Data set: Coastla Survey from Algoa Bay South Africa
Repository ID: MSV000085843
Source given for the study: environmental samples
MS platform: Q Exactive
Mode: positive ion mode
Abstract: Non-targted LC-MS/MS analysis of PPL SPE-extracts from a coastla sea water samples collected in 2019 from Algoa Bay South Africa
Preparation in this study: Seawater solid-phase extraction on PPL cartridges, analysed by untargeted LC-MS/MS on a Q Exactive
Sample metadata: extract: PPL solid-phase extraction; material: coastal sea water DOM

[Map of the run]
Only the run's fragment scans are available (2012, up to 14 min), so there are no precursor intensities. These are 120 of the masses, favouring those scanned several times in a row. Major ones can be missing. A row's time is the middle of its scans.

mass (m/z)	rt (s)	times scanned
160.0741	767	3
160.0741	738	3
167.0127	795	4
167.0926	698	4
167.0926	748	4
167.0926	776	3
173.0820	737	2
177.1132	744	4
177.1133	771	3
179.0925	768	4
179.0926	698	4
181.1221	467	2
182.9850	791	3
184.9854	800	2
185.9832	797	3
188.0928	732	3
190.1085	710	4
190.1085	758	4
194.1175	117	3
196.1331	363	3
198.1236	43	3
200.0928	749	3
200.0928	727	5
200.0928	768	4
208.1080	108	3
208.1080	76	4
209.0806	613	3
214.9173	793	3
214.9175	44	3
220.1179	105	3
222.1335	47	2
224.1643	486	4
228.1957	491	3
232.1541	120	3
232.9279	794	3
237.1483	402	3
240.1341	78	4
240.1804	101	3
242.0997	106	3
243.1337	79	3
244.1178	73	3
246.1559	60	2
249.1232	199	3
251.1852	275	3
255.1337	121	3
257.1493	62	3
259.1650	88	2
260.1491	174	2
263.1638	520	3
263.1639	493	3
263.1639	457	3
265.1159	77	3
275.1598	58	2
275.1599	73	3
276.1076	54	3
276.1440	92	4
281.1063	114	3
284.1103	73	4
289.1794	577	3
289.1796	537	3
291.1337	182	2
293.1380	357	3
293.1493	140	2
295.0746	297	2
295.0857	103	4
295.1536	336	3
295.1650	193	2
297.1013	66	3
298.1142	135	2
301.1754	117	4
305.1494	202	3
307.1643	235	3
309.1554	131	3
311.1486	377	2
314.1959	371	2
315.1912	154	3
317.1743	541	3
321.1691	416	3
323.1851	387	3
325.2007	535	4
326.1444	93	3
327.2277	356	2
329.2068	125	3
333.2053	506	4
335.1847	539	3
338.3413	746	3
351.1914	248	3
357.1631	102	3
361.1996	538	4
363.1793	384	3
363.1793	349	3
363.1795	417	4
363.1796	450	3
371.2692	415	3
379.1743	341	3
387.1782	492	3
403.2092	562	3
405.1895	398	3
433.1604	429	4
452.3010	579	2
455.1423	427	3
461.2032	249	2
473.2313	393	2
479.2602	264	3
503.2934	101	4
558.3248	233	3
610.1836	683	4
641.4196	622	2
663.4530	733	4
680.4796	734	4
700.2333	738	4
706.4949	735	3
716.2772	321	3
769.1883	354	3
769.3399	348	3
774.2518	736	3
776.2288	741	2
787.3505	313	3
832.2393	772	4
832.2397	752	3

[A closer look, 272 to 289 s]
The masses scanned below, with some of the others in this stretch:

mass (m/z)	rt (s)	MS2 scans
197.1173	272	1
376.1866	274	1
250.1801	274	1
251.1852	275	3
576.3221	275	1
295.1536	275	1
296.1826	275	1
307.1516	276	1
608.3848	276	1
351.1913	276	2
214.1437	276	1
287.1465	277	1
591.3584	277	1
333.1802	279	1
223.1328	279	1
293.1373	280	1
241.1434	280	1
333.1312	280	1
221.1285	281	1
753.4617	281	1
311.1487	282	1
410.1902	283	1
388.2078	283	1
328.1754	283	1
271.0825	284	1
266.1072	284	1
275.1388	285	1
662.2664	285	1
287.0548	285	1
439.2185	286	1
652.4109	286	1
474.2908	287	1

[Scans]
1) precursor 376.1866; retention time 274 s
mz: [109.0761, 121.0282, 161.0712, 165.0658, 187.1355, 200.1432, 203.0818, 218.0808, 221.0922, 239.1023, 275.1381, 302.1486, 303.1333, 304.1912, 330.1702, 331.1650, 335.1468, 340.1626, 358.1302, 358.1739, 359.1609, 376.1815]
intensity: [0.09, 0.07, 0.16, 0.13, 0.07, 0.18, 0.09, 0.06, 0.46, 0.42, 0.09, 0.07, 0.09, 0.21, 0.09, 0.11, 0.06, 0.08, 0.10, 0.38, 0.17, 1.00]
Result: Mass differences fit NH3 to 359.1609. Fragments with one fitting formula: 121.0282 C7H5O2+, 109.0761 C6H9N2+. No formula scored well. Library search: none.

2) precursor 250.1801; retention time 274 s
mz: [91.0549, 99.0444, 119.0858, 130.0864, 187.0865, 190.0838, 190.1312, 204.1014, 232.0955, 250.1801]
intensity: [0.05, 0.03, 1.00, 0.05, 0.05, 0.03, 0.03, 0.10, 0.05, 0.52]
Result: Composition C15H24NO2+; not identified further. (p = 1.00).
Peaks: m/z 250.1801 precursor; m/z 130.0864 C6H12NO2+; m/z 119.0858 C9H11+; m/z 91.0549 C7H7+

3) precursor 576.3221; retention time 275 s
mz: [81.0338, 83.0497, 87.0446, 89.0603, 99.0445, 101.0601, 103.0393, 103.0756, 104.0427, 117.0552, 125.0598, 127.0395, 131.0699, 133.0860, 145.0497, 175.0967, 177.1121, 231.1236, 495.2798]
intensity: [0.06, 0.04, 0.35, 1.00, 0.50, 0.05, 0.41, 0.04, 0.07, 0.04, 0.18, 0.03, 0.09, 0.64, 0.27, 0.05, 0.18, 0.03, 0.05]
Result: C24H50NO14+; most likely C24H46O14 as [M+NH4]+. No structure assigned. (p = 0.74).
Chance of each structure for C24H46O14 [M+NH4]+: O=C(O)CCOCCOCCOCCOCCOCCOCCOCCOCCOCCOCCC(=O)O, p=0.37; none of these, p=0.63
Peaks: m/z 495.2798 C23H43O11+; m/z 177.1121 C8H17O4+; m/z 175.0967 C8H15O4+; m/z 145.0497 C6H9O4+; m/z 133.0860 C6H13O3+; m/z 131.0699 C6H11O3+; m/z 125.0598 C7H9O2+; m/z 117.0552 C5H9O3+; m/z 103.0393 C4H7O3+; m/z 101.0601 C5H9O2+; m/z 99.0445 C5H7O2+; m/z 89.0603 C4H9O2+; m/z 87.0446 C4H7O2+; m/z 81.0338 C5H5O+

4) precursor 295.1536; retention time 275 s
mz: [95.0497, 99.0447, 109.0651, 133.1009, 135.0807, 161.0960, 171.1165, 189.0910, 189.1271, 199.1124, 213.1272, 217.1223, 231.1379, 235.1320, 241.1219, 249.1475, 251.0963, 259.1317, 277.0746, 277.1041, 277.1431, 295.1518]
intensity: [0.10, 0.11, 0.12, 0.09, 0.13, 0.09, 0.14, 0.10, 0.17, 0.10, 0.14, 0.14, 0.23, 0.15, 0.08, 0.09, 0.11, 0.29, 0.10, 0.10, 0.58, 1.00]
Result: Mass differences fit H2O to 277.1431, 3 H2O to 241.1219, CH2O2 + H2O to 231.1379, C6H10O5 to 133.1009. Fragments with one fitting formula: 161.0960 C11H13O+, 135.0807 C9H11O+, 109.0651 C7H9O+, 99.0447 C5H7O2+, 95.0497 C6H7O+. No formula scored well. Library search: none.

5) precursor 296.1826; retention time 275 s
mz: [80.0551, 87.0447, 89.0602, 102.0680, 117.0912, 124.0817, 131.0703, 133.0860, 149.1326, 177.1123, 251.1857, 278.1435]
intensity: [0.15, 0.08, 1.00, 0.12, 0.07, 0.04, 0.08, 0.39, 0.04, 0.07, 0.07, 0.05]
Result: Fragments with one fitting formula: 133.0860 C6H13O3+, 131.0703 C6H11O3+, 117.0912 C6H13O2+, 89.0602 C4H9O2+, 87.0447 C4H7O2+. Possible markers: 133.0860 (polyethylene glycol unit), 89.0602 (polyethylene glycol unit). Tentative formulas, best first: C14H27NNaO4+ 0.09. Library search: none.

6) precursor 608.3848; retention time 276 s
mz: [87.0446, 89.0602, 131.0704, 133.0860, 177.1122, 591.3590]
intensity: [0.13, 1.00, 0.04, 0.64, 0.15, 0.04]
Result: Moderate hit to HO-PEG13-OH, OCCOCCOCCOCCOCCOCCOCCOCCOCCOCCOCCOCCOCCO; C26H54O14 as [M+NH4]+. The formula is firmer than the structure.
Peaks: m/z 177.1122 C8H17O4+; m/z 133.0860 C6H13O3+; m/z 89.0602 C4H9O2+; m/z 87.0446 C4H7O2+

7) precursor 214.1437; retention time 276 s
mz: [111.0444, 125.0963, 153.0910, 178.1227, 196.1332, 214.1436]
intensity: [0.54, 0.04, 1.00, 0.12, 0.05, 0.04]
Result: Composition C11H20NO3+; not identified further. (p = 0.99).
Peaks: m/z 214.1436 precursor; m/z 196.1332 C11H18NO2+ loss of H2O; m/z 178.1227 C11H16NO+ loss of 2 H2O; m/z 153.0910 C9H13O2+ loss of C2H7NO; m/z 125.0963 C8H13O+ loss of C3H7NO2; m/z 111.0444 C6H7O2+

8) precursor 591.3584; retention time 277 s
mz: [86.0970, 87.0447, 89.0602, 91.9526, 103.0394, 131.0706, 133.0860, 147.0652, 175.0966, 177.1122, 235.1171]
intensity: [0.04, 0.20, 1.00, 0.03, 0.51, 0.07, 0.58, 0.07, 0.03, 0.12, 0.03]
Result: Appears at about the same time as scan 6, and together they fit one molecule, C26H54O14, as [M+NH4]+ there and [M+H]+ here. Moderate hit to HO-PEG13-OH, OCCOCCOCCOCCOCCOCCOCCOCCOCCOCCOCCOCCOCCO; C26H54O14 as [M+H]+. The formula is firmer than the structure.
Peaks: m/z 177.1122 C8H17O4+; m/z 175.0966 C8H15O4+; m/z 133.0860 C6H13O3+; m/z 131.0706 C6H11O3+; m/z 89.0602 C4H9O2+; m/z 87.0447 C4H7O2+

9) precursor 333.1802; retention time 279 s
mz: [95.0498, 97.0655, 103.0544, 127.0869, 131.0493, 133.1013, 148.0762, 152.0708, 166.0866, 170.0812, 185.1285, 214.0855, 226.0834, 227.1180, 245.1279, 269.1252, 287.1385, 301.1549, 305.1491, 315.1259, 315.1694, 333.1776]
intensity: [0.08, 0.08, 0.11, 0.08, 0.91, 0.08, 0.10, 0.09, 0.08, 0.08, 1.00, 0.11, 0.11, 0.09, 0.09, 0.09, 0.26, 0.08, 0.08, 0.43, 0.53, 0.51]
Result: Ion formula probably C18H25N2O4+. (p = 0.68).
Chance of each structure for C18H24N2O4 [M+H]+: grandiamide D, C=C(C(=O)NCCCCNC(=O)C=Cc1ccccc1)C(O)CO, p=0.18; none of these, p=0.82
Peaks: m/z 301.1549 C17H21N2O3+ loss of CH4O; m/z 227.1180 C14H15N2O+; m/z 185.1285 C9H17N2O2+; m/z 170.0812 C8H12NO3+; m/z 166.0866 C9H12NO2+; m/z 152.0708 C8H10NO2+; m/z 148.0762 C9H10NO+; m/z 133.1013 C10H13+; m/z 131.0493 C9H7O+; m/z 127.0869 C6H11N2O+; m/z 103.0544 C8H7+; m/z 97.0655 C6H9O+; m/z 95.0498 C6H7O+

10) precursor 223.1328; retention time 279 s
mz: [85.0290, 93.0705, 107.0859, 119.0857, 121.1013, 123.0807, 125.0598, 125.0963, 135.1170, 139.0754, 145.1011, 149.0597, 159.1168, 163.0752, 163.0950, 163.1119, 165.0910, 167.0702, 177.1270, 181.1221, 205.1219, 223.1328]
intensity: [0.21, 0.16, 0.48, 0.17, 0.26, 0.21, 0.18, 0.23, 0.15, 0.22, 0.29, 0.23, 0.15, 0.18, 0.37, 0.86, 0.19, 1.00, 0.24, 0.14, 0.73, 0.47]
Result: Composition C13H19O3+; not identified further. (p = 1.00).
Peaks: m/z 223.1328 precursor; m/z 205.1219 C13H17O2+ loss of H2O; m/z 181.1221 C11H17O2+ loss of C2H2O; m/z 177.1270 C12H17O+ loss of CH2O2; m/z 167.0702 C9H11O3+ loss of C4H8; m/z 165.0910 C10H13O2+ loss of C3H6O; m/z 163.1119 C11H15O+ loss of C2H4O2; m/z 163.0752 C10H11O2+ loss of C3H8O; m/z 159.1168 C12H15+ loss of CH2O2 + H2O; m/z 149.0597 C9H9O2+ loss of C4H10O; m/z 145.1011 C11H13+ loss of C2H6O3; m/z 139.0754 C8H11O2+ loss of C5H8O; m/z 135.1170 C10H15+ loss of C3H4O3; m/z 125.0963 C8H13O+ loss of C5H6O2; m/z 125.0598 C7H9O2+ loss of C6H10O; m/z 123.0807 C8H11O+; m/z 121.1013 C9H13+; m/z 119.0857 C9H11+; m/z 107.0859 C8H11+; m/z 93.0705 C7H9+; m/z 85.0290 C4H5O2+

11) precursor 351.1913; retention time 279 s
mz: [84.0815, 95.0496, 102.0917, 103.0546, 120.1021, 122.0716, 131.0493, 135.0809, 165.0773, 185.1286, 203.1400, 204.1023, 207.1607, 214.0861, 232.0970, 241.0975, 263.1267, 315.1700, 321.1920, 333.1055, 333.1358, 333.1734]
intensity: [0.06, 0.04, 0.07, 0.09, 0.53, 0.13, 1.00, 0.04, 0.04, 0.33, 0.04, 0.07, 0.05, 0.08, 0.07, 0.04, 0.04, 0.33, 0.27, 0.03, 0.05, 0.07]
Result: C18H27N2O5+; most likely C18H26N2O5 as [M+H]+. No structure assigned. (p = 0.91). Likely class: Carboxylic acids and derivatives.
Peaks: m/z 315.1700 C18H23N2O3+ loss of 2 H2O; m/z 232.0970 C13H14NO3+; m/z 204.1023 C12H14NO2+; m/z 203.1400 C9H19N2O3+; m/z 185.1286 C9H17N2O2+; m/z 131.0493 C9H7O+; m/z 120.1021 C5H14NO2+; m/z 103.0546 C8H7+; m/z 102.0917 C5H12NO+; m/z 84.0815 C5H10N+

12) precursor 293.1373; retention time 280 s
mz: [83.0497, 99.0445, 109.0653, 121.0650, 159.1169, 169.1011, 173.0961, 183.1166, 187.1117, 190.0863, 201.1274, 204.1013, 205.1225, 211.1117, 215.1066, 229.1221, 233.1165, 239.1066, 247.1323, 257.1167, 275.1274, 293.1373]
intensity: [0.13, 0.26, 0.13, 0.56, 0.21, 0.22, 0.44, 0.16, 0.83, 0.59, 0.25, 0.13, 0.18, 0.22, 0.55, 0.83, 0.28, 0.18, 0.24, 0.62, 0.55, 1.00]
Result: Composition C16H21O5+; not identified further. (p = 1.00).
Peaks: m/z 293.1373 precursor; m/z 275.1274 C16H19O4+ loss of H2O; m/z 239.1066 C16H15O2+ loss of 3 H2O; m/z 229.1221 C15H17O2+ loss of CH2O2 + H2O; m/z 215.1066 C14H15O2+ loss of C2H6O3; m/z 211.1117 C15H15O+; m/z 205.1225 C13H17O2+ loss of C3H4O3; m/z 201.1274 C14H17O+ loss of C2H4O4; m/z 187.1117 C13H15O+; m/z 183.1166 C14H15+; m/z 173.0961 C12H13O+; m/z 169.1011 C13H13+; m/z 159.1169 C12H15+; m/z 121.0650 C8H9O+; m/z 109.0653 C7H9O+; m/z 99.0445 C5H7O2+; m/z 83.0497 C5H7O+

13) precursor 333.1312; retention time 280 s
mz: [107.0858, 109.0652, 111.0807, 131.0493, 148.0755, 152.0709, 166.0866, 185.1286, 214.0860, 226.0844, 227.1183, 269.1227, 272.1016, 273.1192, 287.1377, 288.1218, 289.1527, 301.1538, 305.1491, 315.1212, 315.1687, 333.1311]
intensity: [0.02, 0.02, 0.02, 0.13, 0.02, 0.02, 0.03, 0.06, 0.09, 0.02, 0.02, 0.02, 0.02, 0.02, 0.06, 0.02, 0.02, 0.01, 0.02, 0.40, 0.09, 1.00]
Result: Mass differences fit H2O to 315.1212. No formula scored well. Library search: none.

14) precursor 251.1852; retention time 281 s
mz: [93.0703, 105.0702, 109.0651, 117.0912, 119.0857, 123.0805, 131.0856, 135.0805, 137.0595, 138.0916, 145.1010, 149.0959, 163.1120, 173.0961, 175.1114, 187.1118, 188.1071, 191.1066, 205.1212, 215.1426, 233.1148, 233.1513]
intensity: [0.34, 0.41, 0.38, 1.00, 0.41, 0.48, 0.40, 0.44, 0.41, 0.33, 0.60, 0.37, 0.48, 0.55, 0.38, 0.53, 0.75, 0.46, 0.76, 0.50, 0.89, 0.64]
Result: Composition C12H27O5+; not identified further. This scan alone may not settle the call.

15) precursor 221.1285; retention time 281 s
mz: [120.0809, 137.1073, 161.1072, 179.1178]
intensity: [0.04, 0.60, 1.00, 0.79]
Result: C12H17N2O2+; most likely C12H16N2O2 as [M+H]+. No structure assigned. (p = 1.00). Likely class: Benzene and substituted derivatives.
Peaks: m/z 179.1178 C10H15N2O+ loss of C2H2O; m/z 161.1072 C10H13N2+ loss of C2H4O2; m/z 137.1073 C8H13N2+ loss of C4H4O2

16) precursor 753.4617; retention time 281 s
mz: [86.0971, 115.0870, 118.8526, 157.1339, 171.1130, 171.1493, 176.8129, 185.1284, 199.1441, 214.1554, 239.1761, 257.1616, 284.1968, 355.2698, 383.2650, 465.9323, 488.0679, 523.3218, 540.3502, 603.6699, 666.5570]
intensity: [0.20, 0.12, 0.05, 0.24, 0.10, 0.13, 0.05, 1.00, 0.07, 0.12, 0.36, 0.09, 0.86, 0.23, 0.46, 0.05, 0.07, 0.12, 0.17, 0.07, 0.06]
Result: Fragments with one fitting formula: 171.1493 C9H19N2O+, 171.1130 C8H15N2O2+, 157.1339 C8H17N2O+, 115.0870 C5H11N2O+, 86.0971 C5H12N+. Possible markers: 86.0971 (leucine or isoleucine immonium). No formula scored well. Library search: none.

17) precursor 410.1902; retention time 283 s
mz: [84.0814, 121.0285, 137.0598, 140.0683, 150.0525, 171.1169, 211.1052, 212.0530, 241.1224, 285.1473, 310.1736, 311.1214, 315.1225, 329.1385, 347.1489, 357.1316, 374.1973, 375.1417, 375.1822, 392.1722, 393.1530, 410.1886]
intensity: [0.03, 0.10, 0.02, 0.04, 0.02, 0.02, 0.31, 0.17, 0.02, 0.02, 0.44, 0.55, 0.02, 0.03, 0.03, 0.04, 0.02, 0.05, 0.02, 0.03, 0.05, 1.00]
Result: C17H29N3NaO7+; most likely C17H29N3O7 as [M+Na]+. No structure assigned. (p = 0.89). Likely class: Carboxylic acids and derivatives. Another ion of the same compound would help confirm this.
Peaks: m/z 410.1886 precursor; m/z 311.1214 C12H20N2NaO6+ loss of C5H9NO; m/z 310.1736 C13H25N3NaO4+; m/z 241.1224 C16H17O2+; m/z 212.0530 C7H11NNaO5+; m/z 211.1052 C8H16N2NaO3+; m/z 150.0525 C6H9NNaO2+; m/z 140.0683 C5H11NNaO2+; m/z 121.0285 C7H5O2+; m/z 84.0814 C5H10N+

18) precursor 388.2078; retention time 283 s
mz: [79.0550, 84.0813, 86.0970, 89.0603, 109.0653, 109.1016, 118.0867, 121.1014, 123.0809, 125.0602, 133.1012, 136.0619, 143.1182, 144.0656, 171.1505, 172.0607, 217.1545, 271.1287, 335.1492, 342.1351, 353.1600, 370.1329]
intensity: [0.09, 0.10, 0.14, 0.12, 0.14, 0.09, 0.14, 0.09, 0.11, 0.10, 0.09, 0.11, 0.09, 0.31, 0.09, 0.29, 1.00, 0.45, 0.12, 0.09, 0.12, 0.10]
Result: Comes out with scan 17, and together they fit one molecule, C17H29N3O7, as [M+Na]+ there and [M+H]+ here. The ion is then C17H30N3O7+.
Chance of each structure for C17H29N3O7 [M+H]+: CC(NC(=O)CCC(=O)O)C(=O)NC(C(=O)NC(C(=O)O)C(C)C)C(C)C (in silico), p=0.12; none of these, p=0.88
Peaks: m/z 271.1287 C12H19N2O5+; m/z 217.1545 C10H21N2O3+; m/z 172.0607 C7H10NO4+; m/z 171.1505 C9H19N2O+; m/z 144.0656 C6H10NO3+; m/z 143.1182 C7H15N2O+; m/z 133.1012 C10H13+; m/z 125.0602 C7H9O2+; m/z 123.0809 C8H11O+; m/z 121.1014 C9H13+; m/z 118.0867 C5H12NO2+; m/z 109.1016 C8H13+; m/z 109.0653 C7H9O+; m/z 89.0603 C4H9O2+; m/z 86.0970 C5H12N+; m/z 84.0813 C5H10N+; m/z 79.0550 C6H7+

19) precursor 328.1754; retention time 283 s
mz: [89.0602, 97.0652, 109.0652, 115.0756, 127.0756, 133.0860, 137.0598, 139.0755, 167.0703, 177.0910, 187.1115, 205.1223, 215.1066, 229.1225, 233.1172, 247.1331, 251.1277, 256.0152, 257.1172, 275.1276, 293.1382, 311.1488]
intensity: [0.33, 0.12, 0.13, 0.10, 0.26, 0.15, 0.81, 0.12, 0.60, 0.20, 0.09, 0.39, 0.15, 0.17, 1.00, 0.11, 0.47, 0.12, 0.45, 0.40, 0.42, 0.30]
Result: C16H26NO6+; most likely C16H22O6 as [M+NH4]+. No structure assigned. (p = 0.96).
Peaks: m/z 311.1488 C16H23O6+ loss of NH3; m/z 293.1382 C16H21O5+ loss of H2O + NH3; m/z 275.1276 C16H19O4+ loss of 2 H2O + NH3; m/z 257.1172 C16H17O3+; m/z 251.1277 C14H19O4+ loss of C2H7NO2; m/z 247.1331 C15H19O3+; m/z 233.1172 C14H17O3+; m/z 229.1225 C15H17O2+; m/z 215.1066 C14H15O2+; m/z 205.1223 C13H17O2+; m/z 187.1115 C13H15O+; m/z 177.0910 C11H13O2+; m/z 167.0703 C9H11O3+; m/z 139.0755 C8H11O2+; m/z 137.0598 C8H9O2+; m/z 133.0860 C6H13O3+; m/z 127.0756 C7H11O2+; m/z 115.0756 C6H11O2+; m/z 109.0652 C7H9O+; m/z 97.0652 C6H9O+; m/z 89.0602 C4H9O2+

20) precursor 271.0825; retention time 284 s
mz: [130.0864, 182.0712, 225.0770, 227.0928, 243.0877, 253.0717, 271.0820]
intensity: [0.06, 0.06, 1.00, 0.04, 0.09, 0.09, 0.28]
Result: C13H11N4O3+; most likely C13H10N4O3 as [M+H]+. No structure assigned. (p = 0.91).
Peaks: m/z 271.0820 precursor; m/z 253.0717 C13H9N4O2+ loss of H2O; m/z 243.0877 C12H11N4O2+ loss of CO; m/z 225.0770 C12H9N4O+ loss of CH2O2; m/z 182.0712 C11H8N3+ loss of C2H3NO3

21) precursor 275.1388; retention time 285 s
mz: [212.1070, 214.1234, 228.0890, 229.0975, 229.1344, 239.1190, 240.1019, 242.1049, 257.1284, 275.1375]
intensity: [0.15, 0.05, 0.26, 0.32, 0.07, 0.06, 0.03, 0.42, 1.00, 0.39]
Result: C15H19N2O3+; most likely C15H18N2O3 as [M+H]+. No structure assigned. (p = 0.94).
Peaks: m/z 275.1375 precursor; m/z 257.1284 C15H17N2O2+ loss of H2O; m/z 242.1049 C14H14N2O2+•; m/z 239.1190 C15H15N2O+ loss of 2 H2O; m/z 229.1344 C14H17N2O+ loss of CH2O2; m/z 229.0975 C13H13N2O2+ loss of C2H6O; m/z 228.0890 C13H12N2O2+•; m/z 214.1234 C14H16NO+ loss of CH3NO2; m/z 212.1070 C14H14NO+ loss of CH5NO2

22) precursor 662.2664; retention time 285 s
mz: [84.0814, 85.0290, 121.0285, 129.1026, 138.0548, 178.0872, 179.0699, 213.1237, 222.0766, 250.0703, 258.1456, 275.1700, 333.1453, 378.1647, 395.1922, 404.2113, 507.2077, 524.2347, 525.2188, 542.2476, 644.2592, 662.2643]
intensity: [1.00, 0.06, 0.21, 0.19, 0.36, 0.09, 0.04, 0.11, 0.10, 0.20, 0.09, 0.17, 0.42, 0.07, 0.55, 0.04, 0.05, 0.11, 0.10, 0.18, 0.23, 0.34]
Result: Mass differences fit H2O to 644.2592. Fragments with one fitting formula: 138.0548 C7H8NO2+, 129.1026 C6H13N2O+, 85.0290 C4H5O2+, 84.0814 C5H10N+. Possible markers: 84.0814 (lysine or pipecolate immonium). Tentative formulas, best first: C30H40N5O12+ 0.08. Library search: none.

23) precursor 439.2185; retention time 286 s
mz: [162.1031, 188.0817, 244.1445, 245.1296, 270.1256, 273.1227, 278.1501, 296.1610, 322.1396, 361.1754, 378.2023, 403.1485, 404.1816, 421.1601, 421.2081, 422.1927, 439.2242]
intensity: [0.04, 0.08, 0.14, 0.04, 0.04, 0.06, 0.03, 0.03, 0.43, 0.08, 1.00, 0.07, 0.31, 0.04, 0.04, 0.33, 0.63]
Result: Mass differences fit NH3 to 422.1927, H2O + NH3 to 404.1816. Tentative formulas, best first: C20H31N4O7+ 0.90. If C20H31N4O7+: peaks explained: 422.1927 C20H28N3O7+, 404.1816 C20H26N3O6+, 378.2023 C19H28N3O5+, 361.1754 C19H25N2O5+, 322.1396 C15H20N3O5+, 244.1445 C14H18N3O+, 188.0817 C10H10N3O+, 162.1031 C9H12N3+. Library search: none.

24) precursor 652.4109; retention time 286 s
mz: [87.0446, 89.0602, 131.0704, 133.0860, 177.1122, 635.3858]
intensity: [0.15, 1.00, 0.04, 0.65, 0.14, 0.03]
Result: Formula C28H58O15, ion [M+NH4]+. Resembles HO-PEG14-OH (O(CCOCCOCCOCCOCCO)CCOCCOCCOCCOCCOCCOCCOCCOCCO) but not peak for peak; possibly an isomer.
Peaks: m/z 635.3858 C28H59O15+ loss of NH3; m/z 177.1122 C8H17O4+; m/z 133.0860 C6H13O3+; m/z 131.0704 C6H11O3+; m/z 89.0602 C4H9O2+; m/z 87.0446 C4H7O2+

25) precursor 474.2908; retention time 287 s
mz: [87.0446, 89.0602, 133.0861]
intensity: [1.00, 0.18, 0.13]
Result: C20H44NO11+; most likely C20H40O11 as [M+NH4]+. No structure assigned. (p = 1.00). Likely class: Organooxygen compounds.
Chance of each structure for C20H40O11 [M+NH4]+: CC(=O)OCCOCCOCCOCCOCCOCCOCCOCCOCCO (in silico), p=0.23; none of these, p=0.77
Peaks: m/z 133.0861 C6H13O3+; m/z 89.0602 C4H9O2+; m/z 87.0446 C4H7O2+

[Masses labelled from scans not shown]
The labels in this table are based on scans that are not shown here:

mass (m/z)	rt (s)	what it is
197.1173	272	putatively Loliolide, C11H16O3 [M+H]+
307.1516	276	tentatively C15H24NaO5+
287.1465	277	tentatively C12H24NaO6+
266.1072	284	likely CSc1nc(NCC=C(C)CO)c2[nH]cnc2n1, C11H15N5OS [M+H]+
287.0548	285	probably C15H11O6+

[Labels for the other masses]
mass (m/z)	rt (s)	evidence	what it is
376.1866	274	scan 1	no label
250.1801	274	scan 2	C15H24NO2+
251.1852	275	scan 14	probably C12H27O5+
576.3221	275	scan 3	probably C24H46O14 [M+NH4]+
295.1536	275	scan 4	no label
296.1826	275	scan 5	no label
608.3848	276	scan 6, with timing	probably [M+NH4]+ of the molecule that gives 591.3584 (tentatively HO-PEG13-OH or an isomer), usually a lab contaminant
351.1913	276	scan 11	probably C18H26N2O5 [M+H]+
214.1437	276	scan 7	C11H20NO3+
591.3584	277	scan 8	tentatively HO-PEG13-OH or an isomer, C26H54O14 [M+H]+, usually a lab contaminant
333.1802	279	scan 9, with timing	probably [M+H-H2O]+ of the molecule that gives 351.1913 (C18H26N2O5)
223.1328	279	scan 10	C13H19O3+
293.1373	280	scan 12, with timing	probably [M+H-H2O]+ of the molecule that gives 328.1754 (C16H22O6)
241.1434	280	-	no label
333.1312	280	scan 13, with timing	probably [M+Na]+ of the molecule that gives 328.1754 (C16H22O6)
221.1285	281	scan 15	probably C12H16N2O2 [M+H]+
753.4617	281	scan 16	no label
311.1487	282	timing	probably [M+H]+ of the molecule that gives 328.1754 (C16H22O6)
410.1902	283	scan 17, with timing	probably [M+Na]+ of the molecule that gives 388.2078 (C17H29N3O7)
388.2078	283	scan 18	probably C17H29N3O7 [M+H]+
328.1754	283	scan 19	probably C16H22O6 [M+NH4]+
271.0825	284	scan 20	probably C13H10N4O3 [M+H]+
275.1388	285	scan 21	probably C15H18N2O3 [M+H]+
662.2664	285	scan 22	no label
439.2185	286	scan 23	no label
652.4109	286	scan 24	tentatively HO-PEG14-OH or an isomer, C28H58O15 [M+NH4]+, usually a lab contaminant
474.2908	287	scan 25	probably C20H40O11 [M+NH4]+

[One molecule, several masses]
- At 276 s, 2 masses probably come from one molecule, C18H26N2O5: 351.1913 [M+H]+ and 333.1802 [M+H-H2O]+.
- At 277 s, 2 masses probably come from one molecule, tentatively HO-PEG13-OH or an isomer (C26H54O14), usually a lab contaminant: 591.3584 [M+H]+ and 608.3848 [M+NH4]+.
- At 283 s, 2 masses probably come from one molecule, C17H29N3O7: 388.2078 [M+H]+ and 410.1902 [M+Na]+.
- At 283 s, 4 masses probably come from one molecule, C16H22O6: 328.1754 [M+NH4]+, 311.1487 [M+H]+, 333.1312 [M+Na]+ and 293.1373 [M+H-H2O]+.